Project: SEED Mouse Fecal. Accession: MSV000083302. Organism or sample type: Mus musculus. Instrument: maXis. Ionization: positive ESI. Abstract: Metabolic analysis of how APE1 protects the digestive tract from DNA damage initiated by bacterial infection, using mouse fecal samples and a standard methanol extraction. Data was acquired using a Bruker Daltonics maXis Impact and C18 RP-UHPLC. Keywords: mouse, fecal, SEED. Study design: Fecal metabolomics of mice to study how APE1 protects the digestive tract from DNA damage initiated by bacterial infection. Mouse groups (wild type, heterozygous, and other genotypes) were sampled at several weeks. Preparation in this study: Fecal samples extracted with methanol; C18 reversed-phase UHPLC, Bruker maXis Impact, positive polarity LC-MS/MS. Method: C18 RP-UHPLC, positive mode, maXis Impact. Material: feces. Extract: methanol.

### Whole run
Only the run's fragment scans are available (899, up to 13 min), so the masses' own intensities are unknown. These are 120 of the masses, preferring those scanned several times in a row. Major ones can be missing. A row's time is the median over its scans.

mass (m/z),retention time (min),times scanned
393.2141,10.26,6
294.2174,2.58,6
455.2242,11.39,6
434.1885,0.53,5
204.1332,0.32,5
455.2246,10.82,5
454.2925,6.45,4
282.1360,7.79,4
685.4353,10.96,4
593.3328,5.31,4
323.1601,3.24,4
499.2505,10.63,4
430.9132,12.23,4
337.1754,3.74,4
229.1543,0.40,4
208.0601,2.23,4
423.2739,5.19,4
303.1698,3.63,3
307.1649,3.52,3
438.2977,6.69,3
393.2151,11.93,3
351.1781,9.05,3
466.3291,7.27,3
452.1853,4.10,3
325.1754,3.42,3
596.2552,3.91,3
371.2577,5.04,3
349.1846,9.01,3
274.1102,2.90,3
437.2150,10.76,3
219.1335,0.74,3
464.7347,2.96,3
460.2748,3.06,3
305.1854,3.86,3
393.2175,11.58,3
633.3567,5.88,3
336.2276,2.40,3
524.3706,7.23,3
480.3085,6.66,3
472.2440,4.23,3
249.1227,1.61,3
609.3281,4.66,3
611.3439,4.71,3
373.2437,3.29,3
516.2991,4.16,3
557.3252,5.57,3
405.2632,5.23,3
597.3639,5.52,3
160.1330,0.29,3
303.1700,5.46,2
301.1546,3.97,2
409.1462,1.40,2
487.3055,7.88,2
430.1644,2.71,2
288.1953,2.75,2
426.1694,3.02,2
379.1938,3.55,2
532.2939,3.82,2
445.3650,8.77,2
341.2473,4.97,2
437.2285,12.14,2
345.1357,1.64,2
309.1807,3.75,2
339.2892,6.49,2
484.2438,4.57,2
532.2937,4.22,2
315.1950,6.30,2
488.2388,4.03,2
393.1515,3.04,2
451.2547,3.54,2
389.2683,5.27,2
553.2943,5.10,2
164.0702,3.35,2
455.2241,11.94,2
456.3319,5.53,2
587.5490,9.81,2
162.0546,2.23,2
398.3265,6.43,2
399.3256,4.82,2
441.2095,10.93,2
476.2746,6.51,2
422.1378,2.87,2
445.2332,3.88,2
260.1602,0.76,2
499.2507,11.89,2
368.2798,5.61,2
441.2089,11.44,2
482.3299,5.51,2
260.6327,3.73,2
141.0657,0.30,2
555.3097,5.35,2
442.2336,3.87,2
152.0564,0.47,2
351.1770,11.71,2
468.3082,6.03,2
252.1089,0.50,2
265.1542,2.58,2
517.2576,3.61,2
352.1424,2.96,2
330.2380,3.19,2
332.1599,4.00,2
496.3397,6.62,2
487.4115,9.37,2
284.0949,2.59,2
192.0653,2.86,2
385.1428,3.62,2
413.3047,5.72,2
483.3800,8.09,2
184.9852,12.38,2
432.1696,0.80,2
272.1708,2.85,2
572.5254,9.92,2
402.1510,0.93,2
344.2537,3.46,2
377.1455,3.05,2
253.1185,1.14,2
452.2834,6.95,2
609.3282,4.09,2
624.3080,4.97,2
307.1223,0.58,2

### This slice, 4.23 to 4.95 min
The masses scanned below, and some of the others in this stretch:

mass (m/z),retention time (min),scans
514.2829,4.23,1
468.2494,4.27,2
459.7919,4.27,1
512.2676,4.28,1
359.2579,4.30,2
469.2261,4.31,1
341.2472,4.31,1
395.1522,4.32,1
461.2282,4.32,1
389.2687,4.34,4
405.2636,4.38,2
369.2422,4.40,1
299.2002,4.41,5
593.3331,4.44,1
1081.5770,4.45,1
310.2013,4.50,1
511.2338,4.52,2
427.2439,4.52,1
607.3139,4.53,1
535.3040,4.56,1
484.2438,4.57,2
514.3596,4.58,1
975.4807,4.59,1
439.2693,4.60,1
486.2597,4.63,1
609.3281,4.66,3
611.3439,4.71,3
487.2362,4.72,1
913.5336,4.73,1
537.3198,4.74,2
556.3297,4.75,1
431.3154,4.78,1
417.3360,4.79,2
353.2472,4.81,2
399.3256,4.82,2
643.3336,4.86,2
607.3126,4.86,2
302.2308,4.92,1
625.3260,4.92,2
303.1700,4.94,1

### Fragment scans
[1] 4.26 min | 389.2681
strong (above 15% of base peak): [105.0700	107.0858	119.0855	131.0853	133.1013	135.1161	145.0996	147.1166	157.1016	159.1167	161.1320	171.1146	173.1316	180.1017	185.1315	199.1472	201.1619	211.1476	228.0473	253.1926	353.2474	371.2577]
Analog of 9-acetyl-17-hydroxy-10,14-dimethyl-20-oxahexacyclo[11.9.0.0<2,10>.0<4,9>.0<14, 19>.0<19,21>]docosane (CC(=O)C12CCCCC1CC1C3CC4OC45CC(O)CCC5(C)C3CCC12C); mass difference +1.9793, +O -CH2. Ion C24H37O4+, neutral C24H36O4. The link is tentative.

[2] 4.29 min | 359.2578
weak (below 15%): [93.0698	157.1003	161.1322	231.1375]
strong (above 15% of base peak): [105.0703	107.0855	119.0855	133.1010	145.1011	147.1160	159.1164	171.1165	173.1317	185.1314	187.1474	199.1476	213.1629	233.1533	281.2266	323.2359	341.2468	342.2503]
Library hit: C12CC(O)C3(C)C(C(C)CC(=O)O)CCC3C1C(O)CC1CC(O)CCC12C; C23H38O5; [M+H-2H2O]+. Isomers are not excluded.

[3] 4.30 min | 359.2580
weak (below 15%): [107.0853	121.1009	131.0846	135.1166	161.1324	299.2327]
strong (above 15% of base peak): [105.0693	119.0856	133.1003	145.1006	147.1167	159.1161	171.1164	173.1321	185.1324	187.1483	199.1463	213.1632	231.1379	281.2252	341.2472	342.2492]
C23H38O5, [M+H-2H2O]+, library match (level 2). SMILES CC(CC(=O)O)C1CCC2C3C(O)CC4CC(O)CCC4(C)C3CC(O)C12C

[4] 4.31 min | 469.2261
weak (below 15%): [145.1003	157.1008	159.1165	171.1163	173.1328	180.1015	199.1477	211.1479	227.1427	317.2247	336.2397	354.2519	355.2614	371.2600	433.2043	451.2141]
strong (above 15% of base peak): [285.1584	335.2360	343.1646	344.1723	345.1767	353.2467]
Mass differences fit H2O to 451.2141, 2 H2O to 433.2043. Low-mass fragments fit 171.1163 C13H15+, 159.1165 C12H15+, 157.1008 C12H13+, 145.1003 C11H13+.

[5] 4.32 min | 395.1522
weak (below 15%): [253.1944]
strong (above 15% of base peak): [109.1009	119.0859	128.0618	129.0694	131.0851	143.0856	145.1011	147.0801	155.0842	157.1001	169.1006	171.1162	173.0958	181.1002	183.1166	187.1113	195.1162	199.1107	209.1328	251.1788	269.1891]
Ion C20H27O6S+, likely [M+H]+ of C20H26O6S; structure open. Confidence 0.78.

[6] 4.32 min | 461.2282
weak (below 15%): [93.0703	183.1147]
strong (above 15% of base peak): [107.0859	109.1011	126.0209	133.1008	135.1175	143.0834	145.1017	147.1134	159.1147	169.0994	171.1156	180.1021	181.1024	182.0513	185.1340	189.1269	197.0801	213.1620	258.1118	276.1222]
Low-mass fragments fit 133.1008 C10H13+, 109.1011 C8H13+.

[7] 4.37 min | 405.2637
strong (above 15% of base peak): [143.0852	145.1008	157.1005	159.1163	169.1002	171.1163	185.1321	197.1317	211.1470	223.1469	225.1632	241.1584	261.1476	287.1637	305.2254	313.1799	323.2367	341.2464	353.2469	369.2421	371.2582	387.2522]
Composition C24H37O5+; not identified further. Confidence 1.00. Class: Steroids and steroid derivatives.
Ranked candidates: 10% CC(CCC(=O)O)C1CCC2C3C(=CC(=O)C12C)C1(C)CCC(O)CC1CC3O as [M+H]+; 10% CC(CC(O)C(=O)O)C1CCC2C3C(=O)CC4CC(O)CCC4(C)C3CC(O)C12C as [M+H-H2O]+ (in silico); 80% not listed

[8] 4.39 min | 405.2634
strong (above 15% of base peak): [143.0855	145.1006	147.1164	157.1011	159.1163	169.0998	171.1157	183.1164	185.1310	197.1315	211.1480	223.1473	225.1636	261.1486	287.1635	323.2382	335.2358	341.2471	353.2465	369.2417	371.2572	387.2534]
Level 3: related to the [M+H-2H2O]+ ion of 3alpha,6beta,7beta,12alpha-Tetrahydroxy-5beta-cholan-24-oic Acid, CC(CCC(=O)O)C1CCC2C3C(O)C(O)C4CC(O)CCC4(C)C3CC(O)C12C, with +O (+15.9949 Da). Ion formula C24H37O5+. The link is tentative.

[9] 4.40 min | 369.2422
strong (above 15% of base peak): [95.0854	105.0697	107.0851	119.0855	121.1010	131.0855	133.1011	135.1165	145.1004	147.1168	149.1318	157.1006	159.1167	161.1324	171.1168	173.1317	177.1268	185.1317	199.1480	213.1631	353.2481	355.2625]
Composition C24H33O3+; not identified further. Confidence 0.96.

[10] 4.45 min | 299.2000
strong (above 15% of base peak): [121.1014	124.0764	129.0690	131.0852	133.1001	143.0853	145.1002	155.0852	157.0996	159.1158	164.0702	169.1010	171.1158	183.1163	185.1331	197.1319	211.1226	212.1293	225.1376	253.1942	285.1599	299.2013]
Composition C20H27O2+; not identified further. Confidence 1.00.

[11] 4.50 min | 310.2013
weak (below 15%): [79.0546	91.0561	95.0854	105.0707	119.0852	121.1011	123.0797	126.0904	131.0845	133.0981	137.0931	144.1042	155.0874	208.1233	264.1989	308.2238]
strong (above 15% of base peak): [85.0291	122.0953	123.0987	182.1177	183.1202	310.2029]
Composition C17H28NO4+; not identified further. Confidence 0.95.

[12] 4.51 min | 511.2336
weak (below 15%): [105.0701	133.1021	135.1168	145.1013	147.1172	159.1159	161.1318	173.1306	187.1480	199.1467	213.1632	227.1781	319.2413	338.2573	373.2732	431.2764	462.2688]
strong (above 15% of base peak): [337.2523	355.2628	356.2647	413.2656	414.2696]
Ion C24H40NaO8S+, likely [M+Na]+ of C24H40O8S; structure open.

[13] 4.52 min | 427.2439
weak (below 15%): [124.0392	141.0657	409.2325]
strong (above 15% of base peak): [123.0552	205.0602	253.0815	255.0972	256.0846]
Low-mass fragments fit 124.0392 C6H6NO2+, 123.0552 C6H7N2O+. Tentative formulas, best first: C21H35N2O7+ 0.70. Top candidate: [M+H]+ of C21H34N2O7.

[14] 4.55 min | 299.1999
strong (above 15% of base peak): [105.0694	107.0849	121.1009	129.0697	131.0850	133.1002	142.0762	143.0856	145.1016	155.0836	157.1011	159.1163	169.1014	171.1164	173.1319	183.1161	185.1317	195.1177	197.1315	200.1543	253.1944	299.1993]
Composition C20H27O2+; not identified further. Confidence 1.00.

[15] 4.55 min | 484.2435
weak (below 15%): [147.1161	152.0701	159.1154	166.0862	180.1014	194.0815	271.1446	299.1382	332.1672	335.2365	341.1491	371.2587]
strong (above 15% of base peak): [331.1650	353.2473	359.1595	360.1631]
Ion formula probably C26H34N3O6+. Confidence 0.66.

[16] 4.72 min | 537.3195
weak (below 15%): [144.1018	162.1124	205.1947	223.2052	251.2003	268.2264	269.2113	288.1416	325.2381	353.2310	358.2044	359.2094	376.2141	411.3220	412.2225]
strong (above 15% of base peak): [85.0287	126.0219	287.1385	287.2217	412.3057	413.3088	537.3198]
Ion C25H49N2O8S+, likely [M+H]+ of C25H48N2O8S; structure open. Confidence 0.94. Class: Fatty Acyls.
Ranked candidates for C25H48N2O8S [M+H]+: 22% C[N+](C)(C)CC(CC(=O)[O-])OC(=O)CCCCCCCCCCCCCCC(=O)NCCS(=O)(=O)O (in silico); 78% not listed

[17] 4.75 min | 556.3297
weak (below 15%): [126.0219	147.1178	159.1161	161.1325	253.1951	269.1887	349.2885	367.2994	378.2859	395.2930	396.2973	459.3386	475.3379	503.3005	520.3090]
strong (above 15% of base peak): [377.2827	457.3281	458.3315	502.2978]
Mass differences fit 3 H2O to 502.2978. Composition C29H50NO7S+; not identified further.

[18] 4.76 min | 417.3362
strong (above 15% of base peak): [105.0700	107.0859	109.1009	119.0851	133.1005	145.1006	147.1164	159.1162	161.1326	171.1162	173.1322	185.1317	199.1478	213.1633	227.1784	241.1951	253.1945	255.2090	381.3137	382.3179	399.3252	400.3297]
Ion C27H45O3+, likely [M+H-2H2O]+ of C27H48O5; structure open. Confidence 0.88. Class: Steroids and steroid derivatives.
Ranked candidates for C27H48O5 [M+H-2H2O]+: 6% CC(CO)CC(O)CC(C)C1CCC2C3C(O)CC4CC(O)CCC4(C)C3CC(O)C12C; 5% Latimerol, CC(CCCC(CO)CO)C1CCC2C3C(O)CC4CC(O)CCC4(C)C3CC(O)C12C; 4% 5beta-Bufol, CC(CCCC(C)(O)CO)C1CCC2C3C(O)CC4CC(O)CCC4(C)C3CC(O)C12C; 85% not listed

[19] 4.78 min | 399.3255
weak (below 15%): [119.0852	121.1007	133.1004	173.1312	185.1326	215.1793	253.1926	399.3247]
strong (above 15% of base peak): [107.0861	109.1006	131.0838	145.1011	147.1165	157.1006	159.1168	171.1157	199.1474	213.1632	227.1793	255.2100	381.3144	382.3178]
Composition C27H43O2+; not identified further. Confidence 1.00. Class: Steroids and steroid derivatives.

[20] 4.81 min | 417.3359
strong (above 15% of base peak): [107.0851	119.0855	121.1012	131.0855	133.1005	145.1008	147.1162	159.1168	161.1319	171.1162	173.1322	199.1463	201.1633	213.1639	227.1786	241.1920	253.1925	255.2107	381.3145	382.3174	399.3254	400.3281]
Ion C27H45O3+, likely [M+H-2H2O]+ of C27H48O5; structure open. Confidence 0.87. Class: Steroids and steroid derivatives.
Ranked candidates for C27H48O5 [M+H-2H2O]+: 6% CC(CO)CC(O)CC(C)C1CCC2C3C(O)CC4CC(O)CCC4(C)C3CC(O)C12C; 5% Latimerol, CC(CCCC(CO)CO)C1CCC2C3C(O)CC4CC(O)CCC4(C)C3CC(O)C12C; 4% 5beta-Bufol, CC(CCCC(C)(O)CO)C1CCC2C3C(O)CC4CC(O)CCC4(C)C3CC(O)C12C; 85% not listed

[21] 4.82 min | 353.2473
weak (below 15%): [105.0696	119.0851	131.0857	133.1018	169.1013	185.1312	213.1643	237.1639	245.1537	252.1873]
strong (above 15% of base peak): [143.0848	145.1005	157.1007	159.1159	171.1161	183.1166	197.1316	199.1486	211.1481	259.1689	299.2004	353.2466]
Ion formula probably C24H33O2+. Confidence 0.81.

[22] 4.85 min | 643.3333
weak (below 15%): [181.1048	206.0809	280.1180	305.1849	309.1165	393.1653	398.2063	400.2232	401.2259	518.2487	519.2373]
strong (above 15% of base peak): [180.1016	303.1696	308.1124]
Ion C33H47N4O9+, likely [M+H]+ of C33H46N4O9; structure open. This scan alone may not settle the call. Confidence 0.72.

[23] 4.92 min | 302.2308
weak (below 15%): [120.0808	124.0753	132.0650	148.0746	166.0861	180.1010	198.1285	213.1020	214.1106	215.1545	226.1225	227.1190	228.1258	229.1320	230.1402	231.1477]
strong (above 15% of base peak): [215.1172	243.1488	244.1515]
Low-mass fragments fit 132.0650 C5H10NO3+.

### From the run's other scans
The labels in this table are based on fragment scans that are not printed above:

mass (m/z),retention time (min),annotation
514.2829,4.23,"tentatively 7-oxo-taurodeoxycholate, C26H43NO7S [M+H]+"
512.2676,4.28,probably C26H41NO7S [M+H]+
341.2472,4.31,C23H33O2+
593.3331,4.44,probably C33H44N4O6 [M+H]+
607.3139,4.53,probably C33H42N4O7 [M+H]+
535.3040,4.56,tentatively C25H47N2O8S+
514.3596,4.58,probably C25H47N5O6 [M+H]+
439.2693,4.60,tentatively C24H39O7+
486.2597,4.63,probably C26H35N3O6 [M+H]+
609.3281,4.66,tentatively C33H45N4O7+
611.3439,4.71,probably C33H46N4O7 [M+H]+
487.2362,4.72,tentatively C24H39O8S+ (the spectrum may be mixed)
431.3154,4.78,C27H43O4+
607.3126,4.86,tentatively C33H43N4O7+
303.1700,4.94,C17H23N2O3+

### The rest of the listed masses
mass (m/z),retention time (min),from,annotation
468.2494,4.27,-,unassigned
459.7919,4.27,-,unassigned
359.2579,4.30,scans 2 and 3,"putatively CC(CC(=O)O)C1CCC2C3C(O)CC4CC(O)CCC4(C)C3CC(O)C12C, C23H38O5 [M+H-2H2O]+"
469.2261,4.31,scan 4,unassigned
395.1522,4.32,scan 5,probably C20H26O6S [M+H]+
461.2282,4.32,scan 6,unassigned
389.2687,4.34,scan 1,C24H37O4+
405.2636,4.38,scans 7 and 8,C24H37O5+
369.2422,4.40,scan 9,C24H33O3+
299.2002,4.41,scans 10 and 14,C20H27O2+
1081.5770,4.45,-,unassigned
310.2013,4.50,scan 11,C17H28NO4+
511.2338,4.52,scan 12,probably C24H40O8S [M+Na]+
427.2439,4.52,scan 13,unassigned
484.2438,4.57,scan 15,tentatively C26H34N3O6+
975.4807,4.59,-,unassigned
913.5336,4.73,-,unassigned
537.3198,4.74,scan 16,probably C25H48N2O8S [M+H]+
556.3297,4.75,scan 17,probably C29H50NO7S+
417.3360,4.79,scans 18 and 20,probably C27H48O5 [M+H-2H2O]+
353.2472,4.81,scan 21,tentatively C24H33O2+
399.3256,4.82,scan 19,C27H43O2+
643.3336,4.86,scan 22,probably C33H46N4O9 [M+H]+
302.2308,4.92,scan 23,unassigned
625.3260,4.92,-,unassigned